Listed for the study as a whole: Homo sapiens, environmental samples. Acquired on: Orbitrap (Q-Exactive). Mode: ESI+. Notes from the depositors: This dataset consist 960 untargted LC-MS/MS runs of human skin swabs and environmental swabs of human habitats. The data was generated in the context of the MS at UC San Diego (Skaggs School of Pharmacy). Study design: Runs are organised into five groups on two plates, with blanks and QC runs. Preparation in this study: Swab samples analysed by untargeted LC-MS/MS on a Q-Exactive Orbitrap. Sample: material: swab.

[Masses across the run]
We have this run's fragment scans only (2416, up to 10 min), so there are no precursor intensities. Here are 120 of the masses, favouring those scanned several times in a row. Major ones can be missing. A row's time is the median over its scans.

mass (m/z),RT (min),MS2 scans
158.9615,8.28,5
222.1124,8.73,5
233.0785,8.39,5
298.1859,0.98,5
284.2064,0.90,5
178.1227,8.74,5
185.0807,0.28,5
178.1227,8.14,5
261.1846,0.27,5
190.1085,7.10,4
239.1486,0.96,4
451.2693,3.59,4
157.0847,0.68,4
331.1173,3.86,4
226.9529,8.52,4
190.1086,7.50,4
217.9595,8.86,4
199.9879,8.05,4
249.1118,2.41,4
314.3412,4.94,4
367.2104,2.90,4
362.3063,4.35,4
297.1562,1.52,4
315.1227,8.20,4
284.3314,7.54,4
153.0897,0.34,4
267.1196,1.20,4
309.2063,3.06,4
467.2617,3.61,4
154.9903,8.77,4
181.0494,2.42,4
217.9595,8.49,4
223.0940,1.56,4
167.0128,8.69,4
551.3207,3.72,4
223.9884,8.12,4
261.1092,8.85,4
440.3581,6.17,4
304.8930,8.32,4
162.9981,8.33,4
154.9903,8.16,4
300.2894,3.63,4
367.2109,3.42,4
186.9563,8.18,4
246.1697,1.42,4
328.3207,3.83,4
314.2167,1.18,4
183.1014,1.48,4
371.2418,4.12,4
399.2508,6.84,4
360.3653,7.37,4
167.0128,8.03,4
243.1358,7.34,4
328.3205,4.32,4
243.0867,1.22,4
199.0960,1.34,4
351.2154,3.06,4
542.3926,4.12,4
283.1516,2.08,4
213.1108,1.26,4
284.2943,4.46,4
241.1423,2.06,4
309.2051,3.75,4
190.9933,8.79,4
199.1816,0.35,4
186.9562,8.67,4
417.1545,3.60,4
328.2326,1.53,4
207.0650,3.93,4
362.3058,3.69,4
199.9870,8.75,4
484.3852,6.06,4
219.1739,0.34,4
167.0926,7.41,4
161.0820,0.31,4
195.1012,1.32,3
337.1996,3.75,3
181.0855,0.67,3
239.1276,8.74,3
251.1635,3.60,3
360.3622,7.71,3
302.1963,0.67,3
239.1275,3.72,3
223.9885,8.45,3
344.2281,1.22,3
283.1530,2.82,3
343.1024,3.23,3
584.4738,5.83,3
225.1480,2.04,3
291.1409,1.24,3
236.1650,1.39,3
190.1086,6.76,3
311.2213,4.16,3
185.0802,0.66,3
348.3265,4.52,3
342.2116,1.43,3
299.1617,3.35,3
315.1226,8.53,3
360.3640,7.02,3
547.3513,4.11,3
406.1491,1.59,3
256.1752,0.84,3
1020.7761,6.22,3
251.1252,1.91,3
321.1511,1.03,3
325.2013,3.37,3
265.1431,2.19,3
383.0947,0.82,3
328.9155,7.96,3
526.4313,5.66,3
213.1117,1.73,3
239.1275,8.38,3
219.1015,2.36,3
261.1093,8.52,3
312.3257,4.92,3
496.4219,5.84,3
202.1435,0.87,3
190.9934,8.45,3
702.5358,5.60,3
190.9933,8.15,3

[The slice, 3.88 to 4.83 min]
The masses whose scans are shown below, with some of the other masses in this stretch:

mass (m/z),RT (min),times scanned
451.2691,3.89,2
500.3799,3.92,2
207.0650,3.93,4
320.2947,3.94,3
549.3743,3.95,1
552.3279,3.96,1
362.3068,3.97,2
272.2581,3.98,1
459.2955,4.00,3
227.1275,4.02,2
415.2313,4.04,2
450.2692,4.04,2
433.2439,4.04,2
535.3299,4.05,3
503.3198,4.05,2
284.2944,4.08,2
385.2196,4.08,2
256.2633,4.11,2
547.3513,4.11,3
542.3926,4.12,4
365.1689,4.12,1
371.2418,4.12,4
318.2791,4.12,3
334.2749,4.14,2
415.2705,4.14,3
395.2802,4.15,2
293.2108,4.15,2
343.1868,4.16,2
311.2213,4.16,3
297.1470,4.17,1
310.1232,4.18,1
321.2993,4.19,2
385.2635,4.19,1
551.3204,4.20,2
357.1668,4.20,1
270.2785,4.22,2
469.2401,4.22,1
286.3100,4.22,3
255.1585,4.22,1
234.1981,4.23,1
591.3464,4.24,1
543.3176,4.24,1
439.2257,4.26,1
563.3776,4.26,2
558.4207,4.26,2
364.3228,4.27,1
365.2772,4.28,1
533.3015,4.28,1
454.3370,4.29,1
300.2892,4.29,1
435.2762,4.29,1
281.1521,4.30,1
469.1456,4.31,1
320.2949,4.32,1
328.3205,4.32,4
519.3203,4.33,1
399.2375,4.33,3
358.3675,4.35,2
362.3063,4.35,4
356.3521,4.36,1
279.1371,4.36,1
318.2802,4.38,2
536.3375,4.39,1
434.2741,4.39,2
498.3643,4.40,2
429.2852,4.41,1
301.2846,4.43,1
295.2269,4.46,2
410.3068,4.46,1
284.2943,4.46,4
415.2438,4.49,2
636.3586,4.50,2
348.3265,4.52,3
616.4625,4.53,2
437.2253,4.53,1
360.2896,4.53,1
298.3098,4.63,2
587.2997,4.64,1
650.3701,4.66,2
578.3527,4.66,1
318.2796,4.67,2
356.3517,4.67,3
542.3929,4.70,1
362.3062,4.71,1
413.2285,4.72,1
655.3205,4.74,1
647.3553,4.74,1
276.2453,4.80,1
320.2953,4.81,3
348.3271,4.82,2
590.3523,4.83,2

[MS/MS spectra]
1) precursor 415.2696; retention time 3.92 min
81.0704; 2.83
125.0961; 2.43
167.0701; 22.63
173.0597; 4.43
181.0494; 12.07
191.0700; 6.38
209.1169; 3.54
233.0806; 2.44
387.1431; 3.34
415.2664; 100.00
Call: By mass alone: 81.0704 C6H9+. No confident formula. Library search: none.

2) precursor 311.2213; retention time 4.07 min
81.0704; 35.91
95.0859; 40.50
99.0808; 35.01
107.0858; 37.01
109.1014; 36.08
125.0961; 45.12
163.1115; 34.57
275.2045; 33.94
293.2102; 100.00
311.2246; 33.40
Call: Ion formula C18H31O4+; adduct and structure open. Estimated probability 1.00.
Peak formulas, by exact mass:
  81.0704 = C6H9+
  95.0859 = C7H11+
  99.0808 = C6H11O+
  107.0858 = C8H11+
  109.1014 = C8H13+
  125.0961 = C8H13O+
  163.1115 = C11H15O+
  293.2102 = C18H29O3+
  311.2246 = C18H31O4+ (precursor)

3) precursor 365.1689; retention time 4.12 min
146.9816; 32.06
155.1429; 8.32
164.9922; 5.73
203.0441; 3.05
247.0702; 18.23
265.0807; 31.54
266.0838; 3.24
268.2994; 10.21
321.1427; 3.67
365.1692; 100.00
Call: Likely bis(2-butoxyethyl) 2-hydroxyethyl phosphate, CCCCOCCOP(=O)(OCCO)OCCOCCCC (C14H31O7P, [M+Na]+). Estimated probability 0.71.
Peak formulas, by exact mass:
  146.9816 = C2H5NaO4P+
  155.1429 = C10H19O+
  164.9922 = C2H7NaO5P+
  203.0441 = C6H13NaO4P+
  247.0702 = C8H17NaO5P+
  265.0807 = C8H19NaO6P+
  321.1427 = C12H27NaO6P+
  365.1692 = C14H31NaO7P+ (precursor)
Structure candidates for C14H31O7P [M+Na]+, most likely first:
  71% bis(2-butoxyethyl) 2-hydroxyethyl phosphate, CCCCOCCOP(=O)(OCCO)OCCOCCCC
  29% none of these

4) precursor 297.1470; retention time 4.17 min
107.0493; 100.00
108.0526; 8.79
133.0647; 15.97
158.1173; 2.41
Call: C19H21O3+; most likely C19H20O3 as [M+H]+. No structure assigned. Estimated probability 0.87.
Peak formulas, by exact mass:
  107.0493 = C7H7O+
  133.0647 = C9H9O+
Structure candidates for C19H20O3 [M+H]+, most likely first:
  37% Platyphyllenone, O=C(C=CCCc1ccc(O)cc1)CCc1ccc(O)cc1
  63% none of these

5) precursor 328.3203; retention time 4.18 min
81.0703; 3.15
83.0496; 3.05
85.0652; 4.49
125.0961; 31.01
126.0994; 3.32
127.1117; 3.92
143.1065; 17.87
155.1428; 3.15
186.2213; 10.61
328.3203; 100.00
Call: Ion formula C20H42NO2+; adduct and structure open. Estimated probability 0.99.
Peak formulas, by exact mass:
  81.0703 = C6H9+
  83.0496 = C5H7O+
  85.0652 = C5H9O+
  125.0961 = C8H13O+
  127.1117 = C8H15O+
  143.1065 = C8H15O2+
  155.1428 = C10H19O+
  186.2213 = C12H28N+
  328.3203 = C20H42NO2+ (precursor)

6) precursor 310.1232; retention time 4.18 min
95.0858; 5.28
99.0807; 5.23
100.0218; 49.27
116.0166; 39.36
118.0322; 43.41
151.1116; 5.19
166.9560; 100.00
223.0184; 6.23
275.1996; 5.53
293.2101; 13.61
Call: By mass alone: 99.0807 C6H11O+, 95.0858 C7H11+. No confident formula. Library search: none.

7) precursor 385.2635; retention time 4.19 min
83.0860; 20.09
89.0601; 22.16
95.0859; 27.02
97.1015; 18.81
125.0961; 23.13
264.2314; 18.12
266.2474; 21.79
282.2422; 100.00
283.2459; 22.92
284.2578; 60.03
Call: By mass alone: 97.1015 C7H13+, 95.0859 C7H11+, 89.0601 C4H9O2+, 83.0860 C6H11+. Commonly read as 89.0601 (polyethylene glycol unit), though other structures fit. Ranked ion formulas (unconfirmed): C19H37N4O2S+ 0.13. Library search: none.

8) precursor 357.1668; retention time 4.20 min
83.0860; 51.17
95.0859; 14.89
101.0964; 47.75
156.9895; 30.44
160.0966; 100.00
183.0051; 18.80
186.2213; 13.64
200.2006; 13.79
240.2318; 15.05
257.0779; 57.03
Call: C14H30O8P+; most likely C14H29O8P as [M+H]+. No structure assigned. Estimated probability 0.80.
Peak formulas, by exact mass:
  83.0860 = C6H11+
  95.0859 = C7H11+
  101.0964 = C6H13O+
  156.9895 = C2H6O6P+
  183.0051 = C4H8O6P+
  257.0779 = C8H18O7P+

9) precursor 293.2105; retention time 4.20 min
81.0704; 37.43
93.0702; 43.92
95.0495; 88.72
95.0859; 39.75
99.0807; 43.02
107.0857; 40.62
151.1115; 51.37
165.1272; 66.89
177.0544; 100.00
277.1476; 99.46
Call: By mass alone: 107.0857 C8H11+, 99.0807 C6H11O+, 95.0859 C7H11+, 95.0495 C6H7O+, 93.0702 C7H9+, 81.0704 C6H9+. No confident formula. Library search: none.

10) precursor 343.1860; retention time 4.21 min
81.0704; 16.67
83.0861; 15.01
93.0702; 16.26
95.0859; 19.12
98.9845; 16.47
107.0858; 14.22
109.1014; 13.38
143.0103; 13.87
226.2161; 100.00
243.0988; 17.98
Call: Comes out with scan 3, and together they fit one molecule, C14H31O7P, as [M+Na]+ there and [M+H]+ here. Without that clue: Ion formula probably C19H28NaO4+. Another ion of the same compound would help confirm this. Estimated probability 0.63.
Peak formulas, by exact mass:
  81.0704 = C6H9+
  83.0861 = C6H11+
  93.0702 = C7H9+
  95.0859 = C7H11+
  107.0858 = C8H11+
  109.1014 = C8H13+
  143.0103 = C7H4NaO2+
  243.0988 = C13H16NaO3+

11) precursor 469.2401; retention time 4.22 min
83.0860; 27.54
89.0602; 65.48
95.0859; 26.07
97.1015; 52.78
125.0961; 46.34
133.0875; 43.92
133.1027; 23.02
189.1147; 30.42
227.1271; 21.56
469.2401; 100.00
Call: C22H38NaO9+; most likely C22H38O9 as [M+Na]+. No structure assigned. A better scan would help confirm this. Estimated probability 0.84.
Peak formulas, by exact mass:
  83.0860 = C6H11+
  89.0602 = C4H9O2+
  95.0859 = C7H11+
  97.1015 = C7H13+
  125.0961 = C8H13O+
  227.1271 = C12H19O4+
  469.2401 = C22H38NaO9+ (precursor)

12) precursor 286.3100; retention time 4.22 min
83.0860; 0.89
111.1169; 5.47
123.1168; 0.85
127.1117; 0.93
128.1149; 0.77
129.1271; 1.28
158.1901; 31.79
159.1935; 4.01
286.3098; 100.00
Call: Ion formula C18H40NO+; adduct and structure open. Estimated probability 0.99.
Peak formulas, by exact mass:
  111.1169 = C8H15+
  129.1271 = C8H17O+
  158.1901 = C10H24N+
  286.3098 = C18H40NO+ (precursor)

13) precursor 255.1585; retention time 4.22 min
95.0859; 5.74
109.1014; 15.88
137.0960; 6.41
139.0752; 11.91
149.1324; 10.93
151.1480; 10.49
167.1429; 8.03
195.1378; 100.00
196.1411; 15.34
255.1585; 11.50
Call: C14H23O4+; most likely C14H22O4 as [M+H]+. No structure assigned. Estimated probability 0.90.
Peak formulas, by exact mass:
  95.0859 = C7H11+
  109.1014 = C8H13+
  137.0960 = C9H13O+
  139.0752 = C8H11O2+
  149.1324 = C11H17+
  151.1480 = C11H19+
  167.1429 = C11H19O+
  195.1378 = C12H19O2+
  255.1585 = C14H23O4+ (precursor)

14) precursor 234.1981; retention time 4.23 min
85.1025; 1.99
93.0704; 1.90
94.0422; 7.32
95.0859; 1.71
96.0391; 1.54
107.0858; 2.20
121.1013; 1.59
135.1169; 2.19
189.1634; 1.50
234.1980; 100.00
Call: By mass alone: 135.1169 C10H15+, 121.1013 C9H13+, 107.0858 C8H11+, 95.0859 C7H11+, 93.0704 C7H9+. No confident formula. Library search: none.

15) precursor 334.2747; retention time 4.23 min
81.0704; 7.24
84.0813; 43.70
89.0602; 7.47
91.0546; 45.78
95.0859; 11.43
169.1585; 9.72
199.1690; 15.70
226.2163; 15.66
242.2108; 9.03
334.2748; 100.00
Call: C21H36NO2+; most likely C21H36NO2 as [M]+. No structure assigned. Estimated probability 0.81.
Peak formulas, by exact mass:
  81.0704 = C6H9+
  84.0813 = C5H10N+
  91.0546 = C7H7+
  95.0859 = C7H11+
  169.1585 = C11H21O+
  199.1690 = C12H23O2+
  226.2163 = C14H28NO+
  242.2108 = C14H28NO2+
  334.2748 = C21H36NO2+ (precursor)

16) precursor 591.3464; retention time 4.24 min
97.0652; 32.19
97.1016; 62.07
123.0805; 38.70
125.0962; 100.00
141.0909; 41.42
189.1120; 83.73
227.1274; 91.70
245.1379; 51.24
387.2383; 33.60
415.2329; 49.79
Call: By mass alone: 97.1016 C7H13+, 97.0652 C6H9O+. Ranked ion formulas (unconfirmed): C28H51N2O11+ 0.09. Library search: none.

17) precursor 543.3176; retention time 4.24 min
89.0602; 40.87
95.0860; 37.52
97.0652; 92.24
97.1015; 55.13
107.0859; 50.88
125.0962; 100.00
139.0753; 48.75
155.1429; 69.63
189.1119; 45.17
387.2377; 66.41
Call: By mass alone: 107.0859 C8H11+, 97.1015 C7H13+, 97.0652 C6H9O+, 95.0860 C7H11+, 89.0602 C4H9O2+. Commonly read as 89.0602 (polyethylene glycol unit), though other structures fit. Ranked ion formulas (unconfirmed): C28H47O10+ 0.28. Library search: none.

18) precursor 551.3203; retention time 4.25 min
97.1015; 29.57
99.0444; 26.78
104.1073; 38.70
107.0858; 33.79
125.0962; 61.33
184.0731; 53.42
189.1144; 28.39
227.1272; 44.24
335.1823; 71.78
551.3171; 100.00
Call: By mass alone: 107.0858 C8H11+, 104.1073 C5H14NO+, 99.0444 C5H7O2+, 97.1015 C7H13+. Commonly read as 104.1073 (choline), though other structures fit. No confident formula. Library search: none.

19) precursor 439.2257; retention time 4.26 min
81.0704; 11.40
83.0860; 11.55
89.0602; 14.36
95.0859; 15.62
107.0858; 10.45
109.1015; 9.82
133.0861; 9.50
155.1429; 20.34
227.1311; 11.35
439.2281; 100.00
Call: By mass alone: 109.1015 C8H13+, 107.0858 C8H11+, 95.0859 C7H11+, 89.0602 C4H9O2+, 83.0860 C6H11+, 81.0704 C6H9+. Commonly read as 89.0602 (polyethylene glycol unit), though other structures fit. No confident formula. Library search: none.

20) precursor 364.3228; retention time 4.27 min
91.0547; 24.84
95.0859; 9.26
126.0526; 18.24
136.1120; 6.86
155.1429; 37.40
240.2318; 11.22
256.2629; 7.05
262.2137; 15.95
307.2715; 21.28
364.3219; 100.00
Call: By mass alone: 136.1120 C9H14N+, 95.0859 C7H11+, 91.0547 C7H7+. Commonly read as 91.0547 (benzyl or tropylium), though other structures fit. No confident formula. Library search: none.

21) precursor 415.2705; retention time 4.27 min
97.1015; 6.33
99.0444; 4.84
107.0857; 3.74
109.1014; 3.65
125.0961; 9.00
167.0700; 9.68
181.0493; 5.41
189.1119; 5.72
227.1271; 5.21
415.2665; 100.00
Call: By mass alone: 109.1014 C8H13+, 107.0857 C8H11+, 99.0444 C5H7O2+, 97.1015 C7H13+. Ranked ion formulas (unconfirmed): C22H39O7+ 0.29. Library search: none.

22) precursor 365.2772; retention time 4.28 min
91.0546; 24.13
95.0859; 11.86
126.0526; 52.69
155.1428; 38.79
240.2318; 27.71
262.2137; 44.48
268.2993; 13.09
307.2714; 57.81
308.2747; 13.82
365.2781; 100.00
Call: [M+Na]+ of C19H38N2O3; probably Lauramidopropyl betaine, CCCCCCCCCCCC(=O)NCCC[N+](C)(C)CC(=O)[O-] or a near isomer. Estimated probability 0.80.
Peak formulas, by exact mass:
  91.0546 = C7H7+
  95.0859 = C7H11+
  126.0526 = C4H9NNaO2+
  155.1428 = C10H19O+
  240.2318 = C15H30NO+
  262.2137 = C15H29NNaO+
  268.2993 = C18H38N+
  307.2714 = C17H36N2NaO+
  365.2781 = C19H38N2NaO3+ (precursor)

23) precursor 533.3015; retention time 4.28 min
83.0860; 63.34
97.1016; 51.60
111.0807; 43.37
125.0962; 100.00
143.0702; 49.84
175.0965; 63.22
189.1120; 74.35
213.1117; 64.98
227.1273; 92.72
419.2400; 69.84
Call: By mass alone: 111.0807 C7H11O+, 97.1016 C7H13+, 83.0860 C6H11+. No confident formula. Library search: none.

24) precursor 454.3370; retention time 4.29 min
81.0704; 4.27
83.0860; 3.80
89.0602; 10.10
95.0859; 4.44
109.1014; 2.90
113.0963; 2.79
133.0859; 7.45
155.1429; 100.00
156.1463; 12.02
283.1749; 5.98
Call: By mass alone: 89.0602 C4H9O2+. Ranked ion formulas (unconfirmed): C22H48NO8+ 0.46. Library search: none.

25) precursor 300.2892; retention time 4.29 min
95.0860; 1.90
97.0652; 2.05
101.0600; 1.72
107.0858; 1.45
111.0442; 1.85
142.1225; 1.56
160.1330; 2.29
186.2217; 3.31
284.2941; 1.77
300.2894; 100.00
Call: C18H38NO2+; most likely C18H37NO2 as [M+H]+. No structure assigned. Estimated probability 0.82.
Peak formulas, by exact mass:
  95.0860 = C7H11+
  97.0652 = C6H9O+
  101.0600 = C5H9O2+
  107.0858 = C8H11+
  142.1225 = C8H16NO+
  160.1330 = C8H18NO2+
  186.2217 = C12H28N+
  300.2894 = C18H38NO2+ (precursor)

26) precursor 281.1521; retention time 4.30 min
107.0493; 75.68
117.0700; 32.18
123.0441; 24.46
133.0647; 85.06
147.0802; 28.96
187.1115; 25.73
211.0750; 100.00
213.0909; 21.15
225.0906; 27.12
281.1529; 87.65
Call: C19H21O2+; most likely C19H20O2 as [M+H]+. No structure assigned. Estimated probability 0.85.
Peak formulas, by exact mass:
  107.0493 = C7H7O+
  117.0700 = C9H9+
  123.0441 = C7H7O2+
  133.0647 = C9H9O+
  147.0802 = C10H11O+
  187.1115 = C13H15O+
  211.0750 = C14H11O2+
  213.0909 = C14H13O2+
  225.0906 = C15H13O2+
  281.1529 = C19H21O2+ (precursor)
Structure candidates for C19H20O2 [M+H]+, most likely first:
  46% Oc1ccc2cc1Oc1ccc(cc1)CCCC=CCC2
  54% none of these

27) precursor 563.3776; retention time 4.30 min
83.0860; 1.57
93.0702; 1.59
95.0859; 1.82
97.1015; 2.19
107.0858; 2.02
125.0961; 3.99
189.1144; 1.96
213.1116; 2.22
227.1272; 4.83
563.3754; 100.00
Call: Tentatively PPG (9), CC(O)COC(C)COC(C)COC(C)COC(C)COC(C)COC(C)COC(C)COC(C)CO (C27H56O10, [M+Na]+). Another ion of the same compound would help confirm this. Estimated probability 0.58.
Peak formulas, by exact mass:
  83.0860 = C6H11+
  93.0702 = C7H9+
  95.0859 = C7H11+
  97.1015 = C7H13+
  107.0858 = C8H11+
  125.0961 = C8H13O+
  213.1116 = C11H17O4+
  227.1272 = C12H19O4+
  563.3754 = C27H56NaO10+ (precursor)

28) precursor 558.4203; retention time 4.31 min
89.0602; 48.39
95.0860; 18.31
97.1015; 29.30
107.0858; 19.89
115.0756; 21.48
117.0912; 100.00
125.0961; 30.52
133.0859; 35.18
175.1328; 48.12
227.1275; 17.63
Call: Appears at about the same time as scan 27, and the two masses fit one molecule, C27H56O10, as [M+Na]+ there and [M+NH4]+ here. That would make the ion C27H60NO10+.
Peak formulas, by exact mass:
  89.0602 = C4H9O2+
  95.0860 = C7H11+
  97.1015 = C7H13+
  107.0858 = C8H11+
  115.0756 = C6H11O2+
  117.0912 = C6H13O2+
  125.0961 = C8H13O+
  175.1328 = C9H19O3+
  227.1275 = C12H19O4+
Structure candidates for C27H56O10 [M+NH4]+, most likely first:
  16% PPG (9), CC(O)COC(C)COC(C)COC(C)COC(C)COC(C)COC(C)COC(C)COC(C)CO
  84% none of these

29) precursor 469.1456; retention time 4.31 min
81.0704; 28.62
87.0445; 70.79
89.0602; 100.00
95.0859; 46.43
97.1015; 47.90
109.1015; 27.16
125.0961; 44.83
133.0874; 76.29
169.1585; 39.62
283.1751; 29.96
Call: By mass alone: 109.1015 C8H13+, 97.1015 C7H13+, 95.0859 C7H11+, 89.0602 C4H9O2+, 87.0445 C4H7O2+, 81.0704 C6H9+. Commonly read as 89.0602 (polyethylene glycol unit), though other structures fit. No confident formula. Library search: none.

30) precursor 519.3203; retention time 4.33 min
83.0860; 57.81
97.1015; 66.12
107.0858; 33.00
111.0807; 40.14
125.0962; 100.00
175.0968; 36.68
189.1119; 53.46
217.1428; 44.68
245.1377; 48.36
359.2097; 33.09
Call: By mass alone: 111.0807 C7H11O+, 107.0858 C8H11+, 97.1015 C7H13+, 83.0860 C6H11+. Ranked ion formulas (unconfirmed): C25H48N2O7P+ 0.37. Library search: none.

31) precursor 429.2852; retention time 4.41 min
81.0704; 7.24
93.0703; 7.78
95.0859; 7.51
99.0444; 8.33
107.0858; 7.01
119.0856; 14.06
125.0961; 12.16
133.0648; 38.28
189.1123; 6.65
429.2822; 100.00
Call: Ion formula probably C23H41O7+. Another ion of the same compound would help confirm this. Estimated probability 0.68.
Peak formulas, by exact mass:
  81.0704 = C6H9+
  93.0703 = C7H9+
  95.0859 = C7H11+
  99.0444 = C5H7O2+
  107.0858 = C8H11+
  119.0856 = C9H11+
  125.0961 = C8H13O+
  133.0648 = C9H9O+
  189.1123 = C9H17O4+
  429.2822 = C23H41O7+ (precursor)

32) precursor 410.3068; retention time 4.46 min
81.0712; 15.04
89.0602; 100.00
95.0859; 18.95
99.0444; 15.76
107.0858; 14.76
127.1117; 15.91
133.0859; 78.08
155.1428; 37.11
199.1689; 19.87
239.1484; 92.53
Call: By mass alone: 107.0858 C8H11+, 99.0444 C5H7O2+, 95.0859 C7H11+, 89.0602 C4H9O2+. Commonly read as 89.0602 (polyethylene glycol unit), though other structures fit. No confident formula. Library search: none.

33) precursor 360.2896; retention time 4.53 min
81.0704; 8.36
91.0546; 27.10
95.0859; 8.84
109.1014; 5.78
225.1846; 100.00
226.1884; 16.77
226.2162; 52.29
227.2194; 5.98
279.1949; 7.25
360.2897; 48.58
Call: Ion formula probably C23H38NO2+. Estimated probability 0.83.
Peak formulas, by exact mass:
  81.0704 = C6H9+
  91.0546 = C7H7+
  95.0859 = C7H11+
  109.1014 = C8H13+
  225.1846 = C14H25O2+
  226.2162 = C14H28NO+
  360.2897 = C23H38NO2+ (precursor)

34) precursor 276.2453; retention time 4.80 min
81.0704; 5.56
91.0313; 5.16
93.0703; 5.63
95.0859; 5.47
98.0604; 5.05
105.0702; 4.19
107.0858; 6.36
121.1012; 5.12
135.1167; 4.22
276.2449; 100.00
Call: By mass alone: 135.1167 C10H15+, 121.1012 C9H13+, 107.0858 C8H11+, 105.0702 C8H9+, 95.0859 C7H11+, 93.0703 C7H9+, 81.0704 C6H9+. No confident formula. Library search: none.

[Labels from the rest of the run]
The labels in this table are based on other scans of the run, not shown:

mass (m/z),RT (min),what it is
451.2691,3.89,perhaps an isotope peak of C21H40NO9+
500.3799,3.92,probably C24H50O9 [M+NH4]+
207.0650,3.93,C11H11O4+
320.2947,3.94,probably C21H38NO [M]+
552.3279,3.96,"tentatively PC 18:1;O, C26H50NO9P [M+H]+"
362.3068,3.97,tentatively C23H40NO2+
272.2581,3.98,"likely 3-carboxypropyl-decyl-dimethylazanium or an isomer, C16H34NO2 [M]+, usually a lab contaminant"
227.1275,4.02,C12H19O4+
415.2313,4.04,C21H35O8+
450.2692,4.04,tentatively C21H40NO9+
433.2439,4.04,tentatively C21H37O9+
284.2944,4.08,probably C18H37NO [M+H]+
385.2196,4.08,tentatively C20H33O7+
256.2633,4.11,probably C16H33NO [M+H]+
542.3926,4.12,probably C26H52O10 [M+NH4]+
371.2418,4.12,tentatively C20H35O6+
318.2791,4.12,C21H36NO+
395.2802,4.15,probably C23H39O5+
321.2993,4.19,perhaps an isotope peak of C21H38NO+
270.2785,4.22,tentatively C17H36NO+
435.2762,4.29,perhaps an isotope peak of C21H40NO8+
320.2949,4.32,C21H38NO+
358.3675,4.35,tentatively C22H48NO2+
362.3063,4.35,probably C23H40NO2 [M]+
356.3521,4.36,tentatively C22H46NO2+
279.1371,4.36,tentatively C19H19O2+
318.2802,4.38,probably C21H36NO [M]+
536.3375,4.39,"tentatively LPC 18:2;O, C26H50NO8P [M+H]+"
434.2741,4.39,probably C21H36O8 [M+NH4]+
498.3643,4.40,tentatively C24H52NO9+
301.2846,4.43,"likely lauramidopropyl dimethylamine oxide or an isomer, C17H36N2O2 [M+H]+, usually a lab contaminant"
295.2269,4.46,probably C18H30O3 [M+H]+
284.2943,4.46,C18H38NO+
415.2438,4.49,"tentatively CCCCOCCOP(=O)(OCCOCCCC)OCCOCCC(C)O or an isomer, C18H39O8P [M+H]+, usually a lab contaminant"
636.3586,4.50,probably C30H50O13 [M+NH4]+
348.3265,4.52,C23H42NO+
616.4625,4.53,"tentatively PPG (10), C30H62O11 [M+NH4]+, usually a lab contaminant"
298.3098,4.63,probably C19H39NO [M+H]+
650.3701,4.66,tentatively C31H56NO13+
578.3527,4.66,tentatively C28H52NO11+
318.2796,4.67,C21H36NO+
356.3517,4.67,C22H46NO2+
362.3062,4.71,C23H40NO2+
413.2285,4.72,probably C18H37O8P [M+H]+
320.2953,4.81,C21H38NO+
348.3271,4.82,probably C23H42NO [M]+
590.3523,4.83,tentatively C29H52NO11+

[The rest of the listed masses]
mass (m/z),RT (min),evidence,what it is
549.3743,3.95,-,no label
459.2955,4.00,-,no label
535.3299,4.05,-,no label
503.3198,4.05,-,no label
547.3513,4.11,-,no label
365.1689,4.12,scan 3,"likely bis(2-butoxyethyl) 2-hydroxyethyl phosphate, C14H31O7P [M+Na]+, usually a lab contaminant"
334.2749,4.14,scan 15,probably C21H36NO2 [M]+
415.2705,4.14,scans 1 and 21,no label
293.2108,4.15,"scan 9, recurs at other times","no label (perhaps background, or a peak's tail)"
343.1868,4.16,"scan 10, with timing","tentatively C19H28NaO4+, though it may just be [M+H]+ of the molecule that gives 365.1689 (likely bis(2-butoxyethyl) 2-hydroxyethyl phosphate), usually a lab contaminant"
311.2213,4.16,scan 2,C18H31O4+
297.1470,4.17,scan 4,probably C19H20O3 [M+H]+
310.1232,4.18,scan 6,no label
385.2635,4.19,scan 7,no label
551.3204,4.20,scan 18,no label
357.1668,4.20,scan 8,probably C14H29O8P [M+H]+
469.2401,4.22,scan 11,probably C22H38O9 [M+Na]+
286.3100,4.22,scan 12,C18H40NO+
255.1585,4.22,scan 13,probably C14H22O4 [M+H]+
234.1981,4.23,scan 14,no label
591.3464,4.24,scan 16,no label
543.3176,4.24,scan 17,no label
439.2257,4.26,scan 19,no label
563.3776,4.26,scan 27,"tentatively PPG (9), C27H56O10 [M+Na]+, usually a lab contaminant"
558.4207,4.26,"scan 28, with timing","probably [M+NH4]+ of the molecule that gives 563.3776 (tentatively PPG (9)), usually a lab contaminant"
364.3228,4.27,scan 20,no label
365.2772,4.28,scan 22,"likely Lauramidopropyl betaine or an isomer, C19H38N2O3 [M+Na]+, usually a lab contaminant"
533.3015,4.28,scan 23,no label
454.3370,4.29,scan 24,no label
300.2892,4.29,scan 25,probably C18H37NO2 [M+H]+
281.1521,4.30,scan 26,probably C19H20O2 [M+H]+
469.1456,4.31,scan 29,no label
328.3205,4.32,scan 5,C20H42NO2+
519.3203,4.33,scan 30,no label
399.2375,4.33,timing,probably [M+H-H2O]+ of the molecule that gives 434.2741 (C21H36O8)
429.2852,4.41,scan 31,tentatively C23H41O7+
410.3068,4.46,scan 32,no label
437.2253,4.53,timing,"probably [M+Na]+ of the molecule that gives 415.2438 (tentatively CCCCOCCOP(=O)(OCCOCCCC)OCCOCCC(C)O or an isomer), usually a lab contaminant"
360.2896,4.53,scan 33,tentatively C23H38NO2+
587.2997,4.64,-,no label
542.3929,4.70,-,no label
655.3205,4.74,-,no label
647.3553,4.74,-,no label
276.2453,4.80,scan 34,no label

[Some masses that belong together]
- At 4.26 min, 2 masses probably come from one molecule, tentatively PPG (9) (C27H56O10), usually a lab contaminant: 563.3776 [M+Na]+ and 558.4207 [M+NH4]+.
- At 4.39 min, 2 masses probably come from one molecule, C21H36O8: 434.2741 [M+NH4]+ and 399.2375 [M+H-H2O]+.
- At 4.49 min, 2 masses probably come from one molecule, tentatively CCCCOCCOP(=O)(OCCOCCCC)OCCOCCC(C)O or an isomer (C18H39O8P), usually a lab contaminant: 415.2438 [M+H]+ and 437.2253 [M+Na]+.